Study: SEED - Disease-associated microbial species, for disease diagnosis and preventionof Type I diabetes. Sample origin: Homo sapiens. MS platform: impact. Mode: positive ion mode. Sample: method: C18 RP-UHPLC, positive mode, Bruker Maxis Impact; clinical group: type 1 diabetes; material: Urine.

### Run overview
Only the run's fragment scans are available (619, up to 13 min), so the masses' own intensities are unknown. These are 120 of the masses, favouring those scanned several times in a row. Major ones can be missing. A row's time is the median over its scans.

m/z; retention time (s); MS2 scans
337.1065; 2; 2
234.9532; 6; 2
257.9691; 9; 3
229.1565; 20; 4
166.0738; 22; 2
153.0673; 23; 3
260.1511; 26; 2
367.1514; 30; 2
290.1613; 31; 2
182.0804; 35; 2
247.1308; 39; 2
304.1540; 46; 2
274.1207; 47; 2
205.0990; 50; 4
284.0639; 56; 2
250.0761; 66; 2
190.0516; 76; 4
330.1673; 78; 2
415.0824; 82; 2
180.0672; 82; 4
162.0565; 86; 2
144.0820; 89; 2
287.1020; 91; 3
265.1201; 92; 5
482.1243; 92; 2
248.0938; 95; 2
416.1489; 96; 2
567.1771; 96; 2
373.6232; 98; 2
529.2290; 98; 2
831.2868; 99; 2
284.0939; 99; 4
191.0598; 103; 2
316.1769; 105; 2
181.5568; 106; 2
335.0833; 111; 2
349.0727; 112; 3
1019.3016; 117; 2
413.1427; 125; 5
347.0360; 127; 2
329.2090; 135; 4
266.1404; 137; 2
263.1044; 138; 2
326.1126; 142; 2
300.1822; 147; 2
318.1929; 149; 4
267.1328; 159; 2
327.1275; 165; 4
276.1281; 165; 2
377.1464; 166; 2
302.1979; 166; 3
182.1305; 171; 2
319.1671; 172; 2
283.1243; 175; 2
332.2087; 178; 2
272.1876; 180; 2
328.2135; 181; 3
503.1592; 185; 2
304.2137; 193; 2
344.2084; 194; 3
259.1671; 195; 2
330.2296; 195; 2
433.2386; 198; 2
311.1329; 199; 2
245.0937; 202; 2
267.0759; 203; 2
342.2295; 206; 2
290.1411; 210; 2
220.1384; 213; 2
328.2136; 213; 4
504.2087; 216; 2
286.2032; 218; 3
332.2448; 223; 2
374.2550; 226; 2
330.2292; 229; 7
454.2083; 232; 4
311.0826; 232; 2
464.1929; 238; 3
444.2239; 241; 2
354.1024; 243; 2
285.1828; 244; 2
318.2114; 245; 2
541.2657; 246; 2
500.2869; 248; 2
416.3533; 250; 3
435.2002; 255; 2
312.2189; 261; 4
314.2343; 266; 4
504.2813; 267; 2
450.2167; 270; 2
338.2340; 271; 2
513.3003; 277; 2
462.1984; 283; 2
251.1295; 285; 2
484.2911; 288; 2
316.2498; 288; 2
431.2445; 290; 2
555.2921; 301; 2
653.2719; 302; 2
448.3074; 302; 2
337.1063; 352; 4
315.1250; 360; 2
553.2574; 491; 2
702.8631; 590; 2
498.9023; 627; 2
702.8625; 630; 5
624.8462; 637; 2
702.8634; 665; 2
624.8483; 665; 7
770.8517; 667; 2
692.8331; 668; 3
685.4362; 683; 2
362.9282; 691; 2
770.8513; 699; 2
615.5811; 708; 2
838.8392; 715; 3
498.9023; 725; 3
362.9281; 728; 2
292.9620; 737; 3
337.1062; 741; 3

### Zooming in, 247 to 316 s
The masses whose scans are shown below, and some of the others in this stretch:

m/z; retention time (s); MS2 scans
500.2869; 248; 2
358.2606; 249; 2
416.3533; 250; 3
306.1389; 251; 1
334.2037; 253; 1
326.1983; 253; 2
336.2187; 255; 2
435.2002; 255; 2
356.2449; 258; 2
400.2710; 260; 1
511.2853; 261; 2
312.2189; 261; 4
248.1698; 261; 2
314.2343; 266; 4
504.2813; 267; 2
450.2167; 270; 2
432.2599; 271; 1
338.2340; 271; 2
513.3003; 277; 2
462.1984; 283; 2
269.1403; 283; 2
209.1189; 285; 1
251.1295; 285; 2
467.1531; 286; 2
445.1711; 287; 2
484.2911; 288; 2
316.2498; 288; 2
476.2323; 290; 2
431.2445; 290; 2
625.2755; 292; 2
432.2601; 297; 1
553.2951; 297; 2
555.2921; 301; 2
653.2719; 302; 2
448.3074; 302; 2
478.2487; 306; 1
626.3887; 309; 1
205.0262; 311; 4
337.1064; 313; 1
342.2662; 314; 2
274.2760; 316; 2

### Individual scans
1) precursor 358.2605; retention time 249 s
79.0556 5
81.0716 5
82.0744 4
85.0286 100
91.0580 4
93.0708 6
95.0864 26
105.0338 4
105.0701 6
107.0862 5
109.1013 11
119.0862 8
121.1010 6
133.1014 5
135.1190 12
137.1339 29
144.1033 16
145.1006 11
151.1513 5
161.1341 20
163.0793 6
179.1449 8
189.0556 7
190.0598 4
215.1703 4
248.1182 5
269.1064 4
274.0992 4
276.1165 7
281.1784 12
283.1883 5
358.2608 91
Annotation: [M+H]+ of CAR 12:1;O, C19H35NO5 (rule-based lipid annotation). Only the carbons, unsaturation and extra oxygens of the chain are known.
Peak assignments: 79.0556 = C6H7+; 81.0716 = C6H9+; 85.0286 = C4H5O2+; 93.0708 = C7H9+; 95.0864 = C7H11+; 105.0338 = C7H5O+; 105.0701 = C8H9+; 107.0862 = C8H11+; 109.1013 = C8H13+; 119.0862 = C9H11+; 121.1010 = C9H13+; 133.1014 = C10H13+; 135.1190 = C10H15+; 137.1339 = C10H17+; 144.1033 = C7H14NO2+; 161.1341 = C12H17+; 179.1449 = C12H19O+; 281.1784 = C16H25O4+; 358.2608 = C19H36NO5+ (precursor)

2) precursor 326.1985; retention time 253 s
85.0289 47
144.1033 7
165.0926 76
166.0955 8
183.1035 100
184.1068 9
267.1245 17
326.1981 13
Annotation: Lipid: CAR 10:3;O (C17H27NO5, [M+H]+).
Peak assignments: 85.0289 = C4H5O2+; 144.1033 = C7H14NO2+; 165.0926 = C10H13O2+; 183.1035 = C10H15O3+; 267.1245 = C14H19O5+ loss of C3H9N; 326.1981 = C17H28NO5+ (precursor)

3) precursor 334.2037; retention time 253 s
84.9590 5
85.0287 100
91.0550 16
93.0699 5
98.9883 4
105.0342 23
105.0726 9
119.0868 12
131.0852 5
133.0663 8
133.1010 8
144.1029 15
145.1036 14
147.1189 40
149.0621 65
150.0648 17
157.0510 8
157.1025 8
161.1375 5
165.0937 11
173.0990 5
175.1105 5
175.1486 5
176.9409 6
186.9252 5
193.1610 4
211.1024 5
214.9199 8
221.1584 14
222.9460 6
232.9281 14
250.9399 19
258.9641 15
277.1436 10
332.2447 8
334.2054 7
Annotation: Ion C19H28NO4+, likely [M+H]+ of C19H27NO4; structure open.
Peak assignments: 85.0287 = C4H5O2+; 91.0550 = C7H7+; 93.0699 = C7H9+; 105.0342 = C7H5O+; 119.0868 = C9H11+; 133.0663 = C9H9O+; 144.1029 = C7H14NO2+; 147.1189 = C11H15+; 157.0510 = C7H9O4+; 157.1025 = C12H13+; 175.1486 = C13H19+; 193.1610 = C13H21O+; 277.1436 = C16H21O4+ loss of C3H7N; 334.2054 = C19H28NO4+ (precursor)

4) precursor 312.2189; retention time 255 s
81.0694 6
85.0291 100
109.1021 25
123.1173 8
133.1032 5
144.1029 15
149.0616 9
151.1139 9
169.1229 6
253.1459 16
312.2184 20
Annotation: [M+H]+ of CAR 10:2, C17H29NO4 (rule-based lipid annotation).
Peak assignments: 81.0694 = C6H9+; 85.0291 = C4H5O2+; 109.1021 = C8H13+; 123.1173 = C9H15+; 133.1032 = C10H13+; 144.1029 = C7H14NO2+; 149.0616 = C9H9O2+; 151.1139 = C10H15O+; 169.1229 = C10H17O2+; 253.1459 = C14H21O4+ loss of C3H9N; 312.2184 = C17H30NO4+ (precursor)

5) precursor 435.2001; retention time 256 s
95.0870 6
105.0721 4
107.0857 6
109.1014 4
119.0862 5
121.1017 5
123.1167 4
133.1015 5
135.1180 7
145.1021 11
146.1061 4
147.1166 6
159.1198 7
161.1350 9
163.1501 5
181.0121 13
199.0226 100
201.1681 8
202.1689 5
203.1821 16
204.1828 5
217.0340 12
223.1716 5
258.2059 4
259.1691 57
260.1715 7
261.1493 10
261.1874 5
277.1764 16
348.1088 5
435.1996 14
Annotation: Ion C21H32NaO8+, likely [M+Na]+ of C21H32O8; structure open.
Peak assignments: 95.0870 = C7H11+; 107.0857 = C8H11+; 109.1014 = C8H13+; 119.0862 = C9H11+; 121.1017 = C9H13+; 123.1167 = C9H15+; 133.1015 = C10H13+; 135.1180 = C10H15+; 145.1021 = C11H13+; 163.1501 = C12H19+; 181.0121 = C6H6NaO5+; 199.0226 = C6H8NaO6+; 203.1821 = C15H23+; 217.0340 = C6H10NaO7+; 223.1716 = C14H23O2+; 259.1691 = C15H24NaO2+; 261.1874 = C17H25O2+; 435.1996 = C21H32NaO8+ (precursor)

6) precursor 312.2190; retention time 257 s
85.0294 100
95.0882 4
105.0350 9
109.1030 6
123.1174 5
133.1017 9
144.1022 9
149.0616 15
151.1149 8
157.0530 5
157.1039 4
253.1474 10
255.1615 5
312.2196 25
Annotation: acylcarnitine; CAR 10:2; C17H29NO4; [M+H]+.
Peak assignments: 85.0294 = C4H5O2+; 105.0350 = C7H5O+; 109.1030 = C8H13+; 123.1174 = C9H15+; 133.1017 = C10H13+; 144.1022 = C7H14NO2+; 149.0616 = C9H9O2+; 255.1615 = C14H23O4+ loss of C3H7N; 312.2196 = C17H30NO4+ (precursor)

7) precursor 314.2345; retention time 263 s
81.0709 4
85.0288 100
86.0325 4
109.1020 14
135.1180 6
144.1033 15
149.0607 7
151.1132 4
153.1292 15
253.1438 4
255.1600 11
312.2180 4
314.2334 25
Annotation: Lipid: CAR 10:1 (C17H31NO4, [M+H]+). Double-bond position and branching are not determined.
Peak assignments: 81.0709 = C6H9+; 85.0288 = C4H5O2+; 109.1020 = C8H13+; 135.1180 = C10H15+; 144.1033 = C7H14NO2+; 149.0607 = C9H9O2+; 151.1132 = C10H15O+; 153.1292 = C10H17O+; 255.1600 = C14H23O4+ loss of C3H9N; 314.2334 = C17H32NO4+ (precursor)

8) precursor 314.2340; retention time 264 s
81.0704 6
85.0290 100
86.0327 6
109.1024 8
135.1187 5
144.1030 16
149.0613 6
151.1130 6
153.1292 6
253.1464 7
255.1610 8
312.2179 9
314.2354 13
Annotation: acylcarnitine; CAR 10:1; C17H31NO4; [M+H]+. The chain is known only by its carbons and double bonds.
Peak assignments: 81.0704 = C6H9+; 85.0290 = C4H5O2+; 109.1024 = C8H13+; 135.1187 = C10H15+; 144.1030 = C7H14NO2+; 149.0613 = C9H9O2+; 151.1130 = C10H15O+; 153.1292 = C10H17O+; 255.1610 = C14H23O4+ loss of C3H9N; 314.2354 = C17H32NO4+ (precursor)

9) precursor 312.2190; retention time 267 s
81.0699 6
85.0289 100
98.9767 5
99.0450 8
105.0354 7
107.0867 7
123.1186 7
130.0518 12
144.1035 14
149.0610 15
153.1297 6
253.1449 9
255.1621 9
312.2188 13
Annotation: [M+H]+ of CAR 10:2, C17H29NO4 (rule-based lipid annotation). Double-bond position and branching are not determined.
Peak assignments: 81.0699 = C6H9+; 85.0289 = C4H5O2+; 99.0450 = C5H7O2+; 105.0354 = C7H5O+; 107.0867 = C8H11+; 123.1186 = C9H15+; 130.0518 = C5H8NO3+; 144.1035 = C7H14NO2+; 149.0610 = C9H9O2+; 153.1297 = C10H17O+; 253.1449 = C14H21O4+ loss of C3H9N; 255.1621 = C14H23O4+ loss of C3H7N; 312.2188 = C17H30NO4+ (precursor)

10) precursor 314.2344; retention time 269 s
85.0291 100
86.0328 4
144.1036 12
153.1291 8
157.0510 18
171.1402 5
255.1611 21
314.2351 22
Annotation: CAR 10:1, C17H31NO4, [M+H]+; acylcarnitine by its class-specific fragments. The chain is known only by its carbons and double bonds.
Peak assignments: 85.0291 = C4H5O2+; 144.1036 = C7H14NO2+; 153.1291 = C10H17O+; 157.0510 = C7H9O4+; 171.1402 = C10H19O2+; 255.1611 = C14H23O4+ loss of C3H9N; 314.2351 = C17H32NO4+ (precursor)

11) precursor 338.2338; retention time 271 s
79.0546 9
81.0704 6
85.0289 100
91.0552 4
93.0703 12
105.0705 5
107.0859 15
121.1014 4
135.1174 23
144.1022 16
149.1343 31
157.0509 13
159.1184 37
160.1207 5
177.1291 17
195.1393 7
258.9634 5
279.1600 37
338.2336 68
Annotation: acylcarnitine; CAR 12:3; C19H31NO4; [M+H]+.
Peak assignments: 79.0546 = C6H7+; 81.0704 = C6H9+; 85.0289 = C4H5O2+; 91.0552 = C7H7+; 93.0703 = C7H9+; 105.0705 = C8H9+; 107.0859 = C8H11+; 121.1014 = C9H13+; 135.1174 = C10H15+; 144.1022 = C7H14NO2+; 149.1343 = C11H17+; 157.0509 = C7H9O4+; 159.1184 = C12H15+; 177.1291 = C12H17O+; 195.1393 = C12H19O2+; 279.1600 = C16H23O4+ loss of C3H9N; 338.2336 = C19H32NO4+ (precursor)

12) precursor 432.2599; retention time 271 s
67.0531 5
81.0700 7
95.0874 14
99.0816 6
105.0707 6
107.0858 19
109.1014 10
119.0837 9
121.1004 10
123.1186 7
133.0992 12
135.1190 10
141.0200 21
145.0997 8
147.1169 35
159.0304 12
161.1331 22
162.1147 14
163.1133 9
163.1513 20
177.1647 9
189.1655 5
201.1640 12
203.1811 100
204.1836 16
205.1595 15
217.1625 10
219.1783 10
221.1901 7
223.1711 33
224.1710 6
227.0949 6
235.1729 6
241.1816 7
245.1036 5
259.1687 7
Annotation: Small ions: 161.1331 C12H17+, 141.0200 C6H5O4+, 135.1190 C10H15+, 123.1186 C9H15+, 109.1014 C8H13+, 107.0858 C8H11+, 105.0707 C8H9+, 99.0816 C6H11O+, 95.0874 C7H11+, 81.0700 C6H9+.

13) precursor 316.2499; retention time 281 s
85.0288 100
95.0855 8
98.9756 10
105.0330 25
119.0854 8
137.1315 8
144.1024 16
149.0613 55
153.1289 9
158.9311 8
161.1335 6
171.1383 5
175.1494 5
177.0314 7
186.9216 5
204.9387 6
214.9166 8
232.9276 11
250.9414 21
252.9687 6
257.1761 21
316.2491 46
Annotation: CAR 10:0, C17H33NO4, [M+H]+; acylcarnitine by its class-specific fragments. The spectrum gives chain length, not branching or attachment site.
Peak assignments: 85.0288 = C4H5O2+; 95.0855 = C7H11+; 119.0854 = C9H11+; 144.1024 = C7H14NO2+; 149.0613 = C9H9O2+; 153.1289 = C10H17O+; 161.1335 = C12H17+; 171.1383 = C10H19O2+; 257.1761 = C14H25O4+ loss of C3H9N; 316.2491 = C17H34NO4+ (precursor)

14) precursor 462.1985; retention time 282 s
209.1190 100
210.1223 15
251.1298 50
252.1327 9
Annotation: Ion C20H32NO11+, likely [M+NH4]+ of C20H28O11; structure open.
Peak assignments: 209.1190 = C12H17O3+; 251.1298 = C14H19O4+

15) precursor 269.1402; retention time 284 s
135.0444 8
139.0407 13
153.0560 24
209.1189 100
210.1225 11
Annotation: The ion is C14H21O5+.
Peak assignments: 135.0444 = C8H7O2+; 139.0407 = C7H7O3+; 153.0560 = C8H9O3+; 209.1189 = C12H17O3+ loss of C2H4O2

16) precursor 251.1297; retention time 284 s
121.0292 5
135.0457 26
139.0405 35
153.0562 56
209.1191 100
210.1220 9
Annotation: The ion is C14H19O4+.
Peak assignments: 121.0292 = C7H5O2+; 135.0457 = C8H7O2+; 139.0405 = C7H7O3+; 153.0562 = C8H9O3+ loss of C6H10O; 209.1191 = C12H17O3+ loss of C2H2O

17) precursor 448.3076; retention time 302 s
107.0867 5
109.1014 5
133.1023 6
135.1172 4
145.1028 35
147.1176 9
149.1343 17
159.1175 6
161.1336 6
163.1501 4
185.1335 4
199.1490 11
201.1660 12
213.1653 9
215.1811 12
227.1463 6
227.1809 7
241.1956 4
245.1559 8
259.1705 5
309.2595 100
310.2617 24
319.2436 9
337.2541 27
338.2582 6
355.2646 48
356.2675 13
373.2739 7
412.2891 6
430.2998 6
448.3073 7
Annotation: The ion is C26H42NO5+. Likely class: Steroids and steroid derivatives.
Peak assignments: 107.0867 = C8H11+; 109.1014 = C8H13+; 133.1023 = C10H13+; 135.1172 = C10H15+; 145.1028 = C11H13+; 147.1176 = C11H15+; 149.1343 = C11H17+; 159.1175 = C12H15+; 161.1336 = C12H17+; 163.1501 = C12H19+; 185.1335 = C14H17+; 199.1490 = C15H19+; 201.1660 = C15H21+; 213.1653 = C16H21+; 215.1811 = C16H23+; 227.1463 = C16H19O+; 227.1809 = C17H23+; 241.1956 = C18H25+; 245.1559 = C16H21O2+; 259.1705 = C17H23O2+; 309.2595 = C23H33+; 319.2436 = C24H31+; 337.2541 = C24H33O+; 355.2646 = C24H35O2+ loss of C2H7NO3; 373.2739 = C24H37O3+ loss of C2H5NO2; 412.2891 = C26H38NO3+ loss of 2 H2O; 430.2998 = C26H40NO4+ loss of H2O; 448.3073 = C26H42NO5+ (precursor)

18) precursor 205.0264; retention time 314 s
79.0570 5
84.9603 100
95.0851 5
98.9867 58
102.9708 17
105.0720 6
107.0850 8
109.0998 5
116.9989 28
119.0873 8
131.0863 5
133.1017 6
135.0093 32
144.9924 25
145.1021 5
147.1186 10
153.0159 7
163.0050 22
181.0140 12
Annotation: Unassigned.

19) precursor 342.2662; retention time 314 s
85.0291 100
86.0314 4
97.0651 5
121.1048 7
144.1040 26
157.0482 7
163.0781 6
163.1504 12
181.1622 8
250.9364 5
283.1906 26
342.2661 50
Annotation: CAR 12:1, C19H35NO4, [M+H]+; acylcarnitine by its class-specific fragments.
Peak assignments: 85.0291 = C4H5O2+; 97.0651 = C6H9O+; 144.1040 = C7H14NO2+; 163.1504 = C12H19+; 283.1906 = C16H27O4+ loss of C3H9N; 342.2661 = C19H36NO4+ (precursor)

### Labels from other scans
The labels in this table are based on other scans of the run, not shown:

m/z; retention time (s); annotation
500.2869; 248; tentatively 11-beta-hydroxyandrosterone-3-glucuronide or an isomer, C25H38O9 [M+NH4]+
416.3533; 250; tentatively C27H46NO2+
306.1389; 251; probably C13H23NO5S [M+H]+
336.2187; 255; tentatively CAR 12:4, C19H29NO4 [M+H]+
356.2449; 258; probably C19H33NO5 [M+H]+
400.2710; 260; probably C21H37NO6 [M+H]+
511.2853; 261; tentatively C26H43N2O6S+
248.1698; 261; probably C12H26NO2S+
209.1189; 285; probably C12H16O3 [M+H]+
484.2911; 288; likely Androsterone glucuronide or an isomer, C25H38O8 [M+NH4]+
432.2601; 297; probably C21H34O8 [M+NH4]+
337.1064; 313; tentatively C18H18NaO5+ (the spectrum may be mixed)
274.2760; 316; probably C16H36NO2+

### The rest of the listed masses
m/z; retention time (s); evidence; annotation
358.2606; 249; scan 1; CAR 12:1;O, C19H35NO5 [M+H]+
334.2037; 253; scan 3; probably C19H27NO4 [M+H]+
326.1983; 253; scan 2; CAR 10:3;O, C17H27NO5 [M+H]+
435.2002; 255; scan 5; probably C21H32O8 [M+Na]+
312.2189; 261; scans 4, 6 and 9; CAR 10:2, C17H29NO4 [M+H]+
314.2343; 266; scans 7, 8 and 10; CAR 10:1, C17H31NO4 [M+H]+
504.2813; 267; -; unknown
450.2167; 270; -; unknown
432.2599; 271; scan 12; unknown
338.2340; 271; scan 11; CAR 12:3, C19H31NO4 [M+H]+
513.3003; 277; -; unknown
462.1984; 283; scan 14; probably C20H28O11 [M+NH4]+
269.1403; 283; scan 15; C14H21O5+
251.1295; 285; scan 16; C14H19O4+
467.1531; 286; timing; probably [M+Na]+ of the molecule that gives 462.1984 (C20H28O11)
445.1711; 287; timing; probably [M+H]+ of the molecule that gives 462.1984 (C20H28O11)
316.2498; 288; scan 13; CAR 10:0, C17H33NO4 [M+H]+
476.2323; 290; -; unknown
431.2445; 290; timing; probably [M+H-2H2O]+ of the molecule that gives 484.2911 (likely Androsterone glucuronide or an isomer)
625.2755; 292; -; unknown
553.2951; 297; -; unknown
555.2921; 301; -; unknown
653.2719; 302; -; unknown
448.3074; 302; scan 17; C26H42NO5+
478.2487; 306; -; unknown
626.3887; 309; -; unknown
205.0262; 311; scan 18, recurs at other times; unknown (perhaps background, or a peak's tail)
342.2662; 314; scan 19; CAR 12:1, C19H35NO4 [M+H]+

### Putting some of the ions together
- At 283 s, 3 masses probably come from one molecule, C20H28O11: 462.1984 [M+NH4]+, 445.1711 [M+H]+ and 467.1531 [M+Na]+.
- At 288 s, 2 masses probably come from one molecule, likely Androsterone glucuronide or an isomer (C25H38O8): 484.2911 [M+NH4]+ and 431.2445 [M+H-2H2O]+.